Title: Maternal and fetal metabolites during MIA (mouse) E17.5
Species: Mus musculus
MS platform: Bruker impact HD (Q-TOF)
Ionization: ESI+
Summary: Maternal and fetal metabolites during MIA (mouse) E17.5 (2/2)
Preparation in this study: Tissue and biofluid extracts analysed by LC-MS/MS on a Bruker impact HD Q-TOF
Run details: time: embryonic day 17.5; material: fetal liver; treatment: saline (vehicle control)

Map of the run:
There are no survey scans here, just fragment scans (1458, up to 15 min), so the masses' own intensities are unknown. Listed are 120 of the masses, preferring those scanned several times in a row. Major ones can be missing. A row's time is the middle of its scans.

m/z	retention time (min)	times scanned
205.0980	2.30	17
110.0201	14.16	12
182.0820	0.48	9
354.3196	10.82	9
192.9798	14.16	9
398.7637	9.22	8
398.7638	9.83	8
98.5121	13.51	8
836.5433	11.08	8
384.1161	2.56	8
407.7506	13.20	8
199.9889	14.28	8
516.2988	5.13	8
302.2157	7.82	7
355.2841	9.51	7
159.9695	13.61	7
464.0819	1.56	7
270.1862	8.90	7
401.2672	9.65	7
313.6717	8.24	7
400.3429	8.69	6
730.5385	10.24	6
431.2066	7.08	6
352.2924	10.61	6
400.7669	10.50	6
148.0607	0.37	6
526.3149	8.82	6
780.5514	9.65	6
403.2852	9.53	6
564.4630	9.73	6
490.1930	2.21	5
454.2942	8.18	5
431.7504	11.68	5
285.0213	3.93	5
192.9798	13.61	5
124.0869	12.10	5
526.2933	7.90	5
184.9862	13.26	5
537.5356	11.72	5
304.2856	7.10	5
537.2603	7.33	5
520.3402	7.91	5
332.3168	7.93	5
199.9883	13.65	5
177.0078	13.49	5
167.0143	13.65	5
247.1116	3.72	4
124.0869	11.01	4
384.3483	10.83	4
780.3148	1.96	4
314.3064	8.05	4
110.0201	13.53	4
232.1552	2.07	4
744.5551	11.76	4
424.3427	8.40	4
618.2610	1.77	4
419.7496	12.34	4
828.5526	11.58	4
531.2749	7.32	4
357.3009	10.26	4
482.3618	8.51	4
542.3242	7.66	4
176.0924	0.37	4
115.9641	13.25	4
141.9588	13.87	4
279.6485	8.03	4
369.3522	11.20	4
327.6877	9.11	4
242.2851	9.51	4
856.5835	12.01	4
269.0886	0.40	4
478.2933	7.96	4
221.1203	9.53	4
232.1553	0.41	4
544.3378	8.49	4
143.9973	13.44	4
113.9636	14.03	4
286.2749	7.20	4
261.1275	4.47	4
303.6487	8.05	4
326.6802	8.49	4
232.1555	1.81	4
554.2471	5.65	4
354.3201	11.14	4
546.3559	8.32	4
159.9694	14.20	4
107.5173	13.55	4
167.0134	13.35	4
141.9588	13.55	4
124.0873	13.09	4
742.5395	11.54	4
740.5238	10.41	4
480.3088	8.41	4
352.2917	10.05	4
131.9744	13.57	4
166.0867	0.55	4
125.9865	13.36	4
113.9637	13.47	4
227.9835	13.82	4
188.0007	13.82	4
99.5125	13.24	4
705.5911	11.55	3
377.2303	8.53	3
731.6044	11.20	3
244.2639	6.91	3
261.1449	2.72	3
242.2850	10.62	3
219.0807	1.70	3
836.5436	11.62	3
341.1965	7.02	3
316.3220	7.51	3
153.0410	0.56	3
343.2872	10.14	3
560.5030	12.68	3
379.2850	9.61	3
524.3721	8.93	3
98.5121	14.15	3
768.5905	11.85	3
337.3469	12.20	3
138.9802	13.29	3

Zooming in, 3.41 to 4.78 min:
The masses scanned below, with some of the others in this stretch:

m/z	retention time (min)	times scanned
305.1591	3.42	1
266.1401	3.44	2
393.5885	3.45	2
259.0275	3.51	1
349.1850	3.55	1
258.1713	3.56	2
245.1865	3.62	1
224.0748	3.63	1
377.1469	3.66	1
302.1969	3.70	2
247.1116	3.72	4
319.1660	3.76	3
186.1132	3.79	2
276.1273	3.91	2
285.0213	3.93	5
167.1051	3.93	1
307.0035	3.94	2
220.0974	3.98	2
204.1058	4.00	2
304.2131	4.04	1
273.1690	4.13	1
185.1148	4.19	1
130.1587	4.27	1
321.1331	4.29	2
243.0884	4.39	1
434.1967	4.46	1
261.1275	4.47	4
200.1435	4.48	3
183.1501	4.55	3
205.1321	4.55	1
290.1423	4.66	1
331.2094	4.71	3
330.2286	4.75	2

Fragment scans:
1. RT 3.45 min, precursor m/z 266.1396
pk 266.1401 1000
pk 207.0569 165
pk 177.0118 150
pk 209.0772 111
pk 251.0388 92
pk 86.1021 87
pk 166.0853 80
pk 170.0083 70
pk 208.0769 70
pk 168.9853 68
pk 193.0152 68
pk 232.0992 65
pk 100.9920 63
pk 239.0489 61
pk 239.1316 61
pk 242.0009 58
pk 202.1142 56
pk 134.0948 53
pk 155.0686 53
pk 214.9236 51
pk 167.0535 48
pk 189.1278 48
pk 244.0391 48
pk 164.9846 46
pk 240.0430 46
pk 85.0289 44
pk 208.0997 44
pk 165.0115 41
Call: Tentative composition C14H20NO4+. This scan alone may not settle the call.

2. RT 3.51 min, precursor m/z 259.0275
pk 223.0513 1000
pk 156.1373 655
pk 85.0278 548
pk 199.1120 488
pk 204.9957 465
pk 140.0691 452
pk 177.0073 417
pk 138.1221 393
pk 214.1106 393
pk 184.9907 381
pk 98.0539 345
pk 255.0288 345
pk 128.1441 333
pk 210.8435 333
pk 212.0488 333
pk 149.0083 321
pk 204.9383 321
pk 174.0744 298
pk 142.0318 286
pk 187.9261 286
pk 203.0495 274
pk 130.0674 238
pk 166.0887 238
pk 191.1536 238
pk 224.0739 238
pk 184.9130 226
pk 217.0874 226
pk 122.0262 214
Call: Losses from the precursor: HCl to 223.0513, 3 H2O to 204.9957. No formula scored well. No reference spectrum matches.

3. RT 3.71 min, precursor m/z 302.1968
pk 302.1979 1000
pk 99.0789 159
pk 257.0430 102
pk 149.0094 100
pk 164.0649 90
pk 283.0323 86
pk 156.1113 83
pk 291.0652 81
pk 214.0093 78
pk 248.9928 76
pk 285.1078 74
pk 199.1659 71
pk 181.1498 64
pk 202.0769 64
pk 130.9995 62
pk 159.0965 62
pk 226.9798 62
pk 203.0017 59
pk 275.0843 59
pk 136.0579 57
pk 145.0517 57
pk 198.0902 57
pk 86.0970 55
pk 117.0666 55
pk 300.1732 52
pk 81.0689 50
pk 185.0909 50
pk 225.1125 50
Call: Ion formula C15H28NO5+; adduct and structure open. This scan alone may not settle the call.

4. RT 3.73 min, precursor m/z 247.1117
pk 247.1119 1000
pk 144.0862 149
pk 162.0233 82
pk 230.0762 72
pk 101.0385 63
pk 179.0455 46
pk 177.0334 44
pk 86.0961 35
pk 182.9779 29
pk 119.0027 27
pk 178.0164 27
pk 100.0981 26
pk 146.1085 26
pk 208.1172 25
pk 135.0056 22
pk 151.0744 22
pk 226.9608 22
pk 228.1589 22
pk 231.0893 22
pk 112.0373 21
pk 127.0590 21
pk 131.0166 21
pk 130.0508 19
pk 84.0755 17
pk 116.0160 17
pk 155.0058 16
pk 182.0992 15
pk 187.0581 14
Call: Tentative composition C10H19N2O3S+. This scan alone may not settle the call.

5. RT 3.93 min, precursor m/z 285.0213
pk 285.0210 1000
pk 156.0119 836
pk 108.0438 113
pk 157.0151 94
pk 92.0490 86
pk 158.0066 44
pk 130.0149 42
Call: [M+H]+ of C10H9ClN4O2S: Sulfachloropyridazine, Nc1ccc(S(=O)(=O)Nc2ccc(Cl)nn2)cc1, or an isomer much like it. Class: Benzene and substituted derivatives.
Chance of each structure for C10H9ClN4O2S [M+H]+:
Sulfachloropyridazine, Nc1ccc(S(=O)(=O)Nc2ccc(Cl)nn2)cc1 0.45
Sulfaclozine, Nc1ccc(S(=O)(=O)Nc2cncc(Cl)n2)cc1 0.04
something else 0.51
Peak formulas, by exact mass:
92.0490 = C6H6N+
108.0438 = C6H6NO+
156.0119 = C6H6NO2S+
285.0210 = C10H10ClN4O2S+ precursor

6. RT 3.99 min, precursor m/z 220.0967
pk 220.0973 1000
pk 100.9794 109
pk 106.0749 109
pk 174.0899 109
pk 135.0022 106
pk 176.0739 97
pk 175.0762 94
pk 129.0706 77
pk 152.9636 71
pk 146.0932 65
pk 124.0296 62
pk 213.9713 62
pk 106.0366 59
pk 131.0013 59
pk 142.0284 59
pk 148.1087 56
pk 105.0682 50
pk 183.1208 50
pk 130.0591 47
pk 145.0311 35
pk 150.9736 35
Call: Ion formula C12H14NO3+; adduct and structure open.

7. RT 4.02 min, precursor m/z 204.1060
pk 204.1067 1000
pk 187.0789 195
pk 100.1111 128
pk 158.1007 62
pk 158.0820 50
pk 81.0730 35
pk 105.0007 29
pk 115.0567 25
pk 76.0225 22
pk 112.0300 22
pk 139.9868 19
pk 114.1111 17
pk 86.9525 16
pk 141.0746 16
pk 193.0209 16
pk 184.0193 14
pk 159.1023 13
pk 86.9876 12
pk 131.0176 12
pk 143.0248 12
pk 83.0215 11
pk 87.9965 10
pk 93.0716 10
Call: C9H18NO2S+; most likely C9H17NO2S as [M+H]+. No structure assigned. Class: Carboxylic acids and derivatives.
Chance of each structure for C9H17NO2S [M+H]+:
2-pentyl-1,3-thiazolidine-4-carboxylic acid, CCCCCC1NC(C(=O)O)CS1 0.25
2-pentan-2-yl-1,3-thiazolidine-4-carboxylic acid, CCCC(C)C1NC(C(=O)O)CS1 0.10
CC(C)CCC1NC(C(=O)O)CS1 (in silico) 0.06
something else 0.59
Peak formulas, by exact mass:
76.0225 = C2H6NS+
100.1111 = C6H14N+
105.0007 = C3H5O2S+
115.0567 = C6H11S+
131.0176 = C5H7O2S+
141.0746 = C8H13S+
158.1007 = C8H16NS+
187.0789 = C9H15O2S+
204.1067 = C9H18NO2S+ precursor

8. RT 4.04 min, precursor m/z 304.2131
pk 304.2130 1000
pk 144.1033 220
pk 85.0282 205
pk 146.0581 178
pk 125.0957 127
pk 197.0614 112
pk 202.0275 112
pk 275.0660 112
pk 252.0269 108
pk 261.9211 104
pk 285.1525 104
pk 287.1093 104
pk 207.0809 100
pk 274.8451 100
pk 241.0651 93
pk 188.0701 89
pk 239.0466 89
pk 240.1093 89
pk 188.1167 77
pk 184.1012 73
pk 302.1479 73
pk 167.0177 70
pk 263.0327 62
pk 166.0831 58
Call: Level 3: CAR 8:0;O | C15H29NO5 | [M+H]+. The places of the oxygens and of any double bond are not determined.
Peak formulas, by exact mass:
85.0282 = C4H5O2+
125.0957 = C8H13O+
144.1033 = C7H14NO2+
304.2130 = C15H30NO5+ precursor

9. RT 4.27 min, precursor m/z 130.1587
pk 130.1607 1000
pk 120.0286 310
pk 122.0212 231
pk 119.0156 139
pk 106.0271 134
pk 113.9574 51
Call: Tentative composition C8H20N+.

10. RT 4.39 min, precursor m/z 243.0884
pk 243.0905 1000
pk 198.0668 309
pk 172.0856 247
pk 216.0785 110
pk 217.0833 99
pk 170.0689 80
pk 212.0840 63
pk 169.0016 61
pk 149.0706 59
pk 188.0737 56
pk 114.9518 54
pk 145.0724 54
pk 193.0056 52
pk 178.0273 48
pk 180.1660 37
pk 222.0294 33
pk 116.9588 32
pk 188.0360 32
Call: Losses from the precursor: HCN to 216.0785, CH3NO to 198.0668. No formula scored well. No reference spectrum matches.

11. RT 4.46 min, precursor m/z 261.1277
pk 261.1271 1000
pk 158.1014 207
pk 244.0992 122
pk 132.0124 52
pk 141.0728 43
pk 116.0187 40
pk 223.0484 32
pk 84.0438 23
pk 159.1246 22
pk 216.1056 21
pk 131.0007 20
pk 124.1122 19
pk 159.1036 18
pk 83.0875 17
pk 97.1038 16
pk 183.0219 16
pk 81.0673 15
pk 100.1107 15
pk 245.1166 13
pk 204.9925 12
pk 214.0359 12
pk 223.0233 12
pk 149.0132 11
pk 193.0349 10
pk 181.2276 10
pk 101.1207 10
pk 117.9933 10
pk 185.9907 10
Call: Tentative composition C11H21N2O3S+.

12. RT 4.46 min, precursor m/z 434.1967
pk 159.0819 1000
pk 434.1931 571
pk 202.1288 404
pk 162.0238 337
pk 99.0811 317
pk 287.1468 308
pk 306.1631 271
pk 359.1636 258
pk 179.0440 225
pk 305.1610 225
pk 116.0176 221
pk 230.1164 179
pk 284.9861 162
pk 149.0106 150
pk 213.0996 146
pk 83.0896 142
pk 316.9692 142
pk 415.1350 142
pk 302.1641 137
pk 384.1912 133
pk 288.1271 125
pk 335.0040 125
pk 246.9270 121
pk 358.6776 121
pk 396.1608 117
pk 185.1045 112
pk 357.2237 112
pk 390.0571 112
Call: C18H32N3O7S+; most likely C18H31N3O7S as [M+H]+. No structure assigned. This scan alone may not settle the call.
Chance of each structure for C18H31N3O7S [M+H]+:
CCCCCC(=O)CCSCC(NC(=O)CCC(N)C(=O)O)C(=O)NCC(=O)O (in silico) 0.15
something else 0.85
Peak formulas, by exact mass:
99.0811 = C6H11O+
116.0176 = C4H6NOS+
159.0819 = C11H11O+
162.0238 = C8H6N2S+•
213.0996 = C10H15NO4+•
230.1164 = C14H16NO2+
288.1271 = C13H22NO4S+
302.1641 = C17H22N2O3+•
305.1610 = C14H25O7+
306.1631 = C16H24N3OS+
359.1636 = C16H27N2O5S+
434.1931 = C18H32N3O7S+ precursor

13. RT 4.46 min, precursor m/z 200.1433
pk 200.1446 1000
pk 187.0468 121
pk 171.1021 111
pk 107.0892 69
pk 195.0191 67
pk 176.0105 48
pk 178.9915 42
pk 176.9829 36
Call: Tentative composition C14H18N+.

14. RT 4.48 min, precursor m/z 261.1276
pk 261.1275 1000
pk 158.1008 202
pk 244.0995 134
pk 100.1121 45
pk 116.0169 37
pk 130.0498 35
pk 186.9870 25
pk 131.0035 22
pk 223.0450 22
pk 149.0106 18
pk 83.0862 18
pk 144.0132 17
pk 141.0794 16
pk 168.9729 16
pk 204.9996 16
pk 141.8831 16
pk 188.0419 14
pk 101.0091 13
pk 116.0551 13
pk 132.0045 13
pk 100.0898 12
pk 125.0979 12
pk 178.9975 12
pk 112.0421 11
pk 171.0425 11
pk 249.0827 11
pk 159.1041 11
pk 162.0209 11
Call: Tentative composition C11H21N2O3S+.
Peak formulas, by exact mass:
83.0862 = C6H11+
100.1121 = C6H14N+
116.0169 = C4H6NOS+
130.0498 = C5H8NO3+
158.1008 = C8H16NS+
244.0995 = C11H18NO3S+
261.1275 = C11H21N2O3S+ precursor

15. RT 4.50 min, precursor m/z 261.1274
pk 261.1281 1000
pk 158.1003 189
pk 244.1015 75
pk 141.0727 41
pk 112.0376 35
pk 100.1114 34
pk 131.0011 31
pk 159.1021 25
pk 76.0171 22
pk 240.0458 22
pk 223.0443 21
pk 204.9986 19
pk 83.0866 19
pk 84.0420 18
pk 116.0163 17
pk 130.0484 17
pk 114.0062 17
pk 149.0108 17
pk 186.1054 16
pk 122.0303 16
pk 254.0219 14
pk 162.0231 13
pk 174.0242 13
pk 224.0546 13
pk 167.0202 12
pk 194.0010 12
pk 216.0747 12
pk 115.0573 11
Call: C11H21N2O3S+; most likely C11H20N2O3S as [M+H]+. No structure assigned.
Peak formulas, by exact mass:
83.0866 = C6H11+
100.1114 = C6H14N+
115.0573 = C6H11S+
116.0163 = C4H6NOS+
141.0727 = C8H13S+
158.1003 = C8H16NS+
162.0231 = C5H8NO3S+
244.1015 = C11H18NO3S+
261.1281 = C11H21N2O3S+ precursor

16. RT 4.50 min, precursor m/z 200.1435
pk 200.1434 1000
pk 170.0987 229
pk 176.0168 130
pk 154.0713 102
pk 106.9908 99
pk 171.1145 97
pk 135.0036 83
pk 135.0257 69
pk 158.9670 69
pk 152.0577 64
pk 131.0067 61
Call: Tentative composition C14H18N+. This scan alone may not settle the call.

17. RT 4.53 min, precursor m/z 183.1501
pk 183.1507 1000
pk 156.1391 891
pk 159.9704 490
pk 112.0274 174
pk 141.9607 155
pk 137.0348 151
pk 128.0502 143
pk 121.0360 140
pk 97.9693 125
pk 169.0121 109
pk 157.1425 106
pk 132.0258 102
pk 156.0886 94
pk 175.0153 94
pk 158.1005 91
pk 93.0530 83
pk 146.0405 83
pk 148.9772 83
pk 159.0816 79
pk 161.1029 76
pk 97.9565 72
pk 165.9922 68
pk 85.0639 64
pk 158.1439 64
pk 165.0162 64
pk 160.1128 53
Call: Ion formula C10H19N2O+; adduct and structure open. This scan alone may not settle the call.

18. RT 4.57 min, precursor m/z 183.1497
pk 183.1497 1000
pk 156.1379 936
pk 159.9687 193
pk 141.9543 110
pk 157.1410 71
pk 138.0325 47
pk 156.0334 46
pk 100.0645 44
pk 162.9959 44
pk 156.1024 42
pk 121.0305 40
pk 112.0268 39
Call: Tentative composition C10H19N2O+.
Peak formulas, by exact mass:
156.1379 = C9H18NO+
183.1497 = C10H19N2O+ precursor

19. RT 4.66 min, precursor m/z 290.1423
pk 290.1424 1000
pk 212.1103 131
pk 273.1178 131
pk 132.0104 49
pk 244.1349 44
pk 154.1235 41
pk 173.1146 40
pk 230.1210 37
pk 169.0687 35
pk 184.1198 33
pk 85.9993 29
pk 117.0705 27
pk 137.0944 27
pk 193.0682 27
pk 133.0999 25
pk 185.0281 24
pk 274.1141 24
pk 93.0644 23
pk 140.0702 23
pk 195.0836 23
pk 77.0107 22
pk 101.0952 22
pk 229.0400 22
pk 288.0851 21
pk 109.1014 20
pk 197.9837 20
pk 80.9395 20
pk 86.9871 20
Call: Tentative composition C13H24NO4S+.
Peak formulas, by exact mass:
101.0952 = C6H13O+
109.1014 = C8H13+
117.0705 = C9H9+
140.0702 = C7H10NO2+
154.1235 = C9H16NO+
169.0687 = C9H13OS+
193.0682 = C11H13OS+
195.0836 = C11H15OS+
212.1103 = C11H18NOS+
230.1210 = C11H20NO2S+
273.1178 = C13H21O4S+
290.1424 = C13H24NO4S+ precursor

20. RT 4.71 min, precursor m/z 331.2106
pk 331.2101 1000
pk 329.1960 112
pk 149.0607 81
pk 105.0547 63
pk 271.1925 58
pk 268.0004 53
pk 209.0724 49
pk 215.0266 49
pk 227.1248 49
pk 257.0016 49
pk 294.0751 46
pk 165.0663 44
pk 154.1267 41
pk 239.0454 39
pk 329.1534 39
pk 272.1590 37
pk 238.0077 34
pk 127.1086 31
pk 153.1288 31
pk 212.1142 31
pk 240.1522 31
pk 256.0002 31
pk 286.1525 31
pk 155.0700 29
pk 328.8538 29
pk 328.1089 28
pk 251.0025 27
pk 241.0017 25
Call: Losses from the precursor: C2H7N to 286.1525. Small ions: 153.1288 C10H17O+, 105.0547 C4H9O3+. No formula scored well. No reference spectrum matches.

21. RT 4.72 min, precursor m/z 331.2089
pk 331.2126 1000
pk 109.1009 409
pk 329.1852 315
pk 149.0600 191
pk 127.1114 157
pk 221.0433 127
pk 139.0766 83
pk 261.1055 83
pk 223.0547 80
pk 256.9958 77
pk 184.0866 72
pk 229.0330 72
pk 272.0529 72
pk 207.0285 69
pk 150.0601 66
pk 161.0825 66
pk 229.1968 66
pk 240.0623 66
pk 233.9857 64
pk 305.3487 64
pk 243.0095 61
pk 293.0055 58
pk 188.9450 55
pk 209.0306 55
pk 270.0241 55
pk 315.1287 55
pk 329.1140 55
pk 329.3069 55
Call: Small ions: 109.1009 C8H13+. No formula scored well. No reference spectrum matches.

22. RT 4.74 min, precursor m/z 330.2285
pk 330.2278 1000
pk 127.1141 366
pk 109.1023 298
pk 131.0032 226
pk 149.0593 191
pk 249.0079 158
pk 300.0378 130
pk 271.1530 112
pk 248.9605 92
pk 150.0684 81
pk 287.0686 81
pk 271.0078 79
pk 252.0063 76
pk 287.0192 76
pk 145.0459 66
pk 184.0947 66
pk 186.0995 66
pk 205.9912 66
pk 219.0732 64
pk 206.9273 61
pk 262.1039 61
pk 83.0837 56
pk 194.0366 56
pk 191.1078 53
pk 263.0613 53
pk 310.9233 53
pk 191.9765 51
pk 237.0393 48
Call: Tentative composition C17H32NO5+. This scan alone may not settle the call.

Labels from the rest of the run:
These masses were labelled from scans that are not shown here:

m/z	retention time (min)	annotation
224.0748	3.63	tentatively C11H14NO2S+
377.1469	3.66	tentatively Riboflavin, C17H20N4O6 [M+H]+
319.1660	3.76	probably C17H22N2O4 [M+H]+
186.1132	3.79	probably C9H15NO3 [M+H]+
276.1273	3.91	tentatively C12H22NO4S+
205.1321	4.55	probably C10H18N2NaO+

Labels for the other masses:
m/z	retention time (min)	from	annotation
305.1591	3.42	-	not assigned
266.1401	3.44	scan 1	tentatively C14H20NO4+
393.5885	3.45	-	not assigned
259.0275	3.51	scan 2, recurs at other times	not assigned (perhaps background, or a peak's tail)
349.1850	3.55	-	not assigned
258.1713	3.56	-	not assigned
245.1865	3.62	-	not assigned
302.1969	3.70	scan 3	probably C15H28NO5+
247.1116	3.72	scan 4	tentatively C10H19N2O3S+
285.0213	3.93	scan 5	Sulfachloropyridazine or an isomer, C10H9ClN4O2S [M+H]+, often an added standard
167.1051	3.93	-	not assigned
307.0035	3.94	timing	probably [M+Na]+ of the molecule that gives 285.0213 (Sulfachloropyridazine or an isomer), often an added standard
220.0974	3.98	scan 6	probably C12H14NO3+
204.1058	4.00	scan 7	probably C9H17NO2S [M+H]+
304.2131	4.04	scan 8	CAR 8:0;O, C15H29NO5 [M+H]+
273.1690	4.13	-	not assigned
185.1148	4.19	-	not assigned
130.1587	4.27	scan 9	tentatively C8H20N+
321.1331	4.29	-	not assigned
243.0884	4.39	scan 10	not assigned
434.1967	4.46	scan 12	probably C18H31N3O7S [M+H]+
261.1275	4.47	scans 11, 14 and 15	probably C11H20N2O3S [M+H]+
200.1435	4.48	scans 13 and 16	tentatively C14H18N+
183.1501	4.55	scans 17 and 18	probably C10H19N2O+
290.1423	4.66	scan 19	tentatively C13H24NO4S+
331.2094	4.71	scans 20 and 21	not assigned
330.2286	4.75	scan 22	tentatively C17H32NO5+

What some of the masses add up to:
- At 3.93 min, 2 masses probably come from one molecule, Sulfachloropyridazine or an isomer (C10H9ClN4O2S), often an added standard: 285.0213 [M+H]+ and 307.0035 [M+Na]+.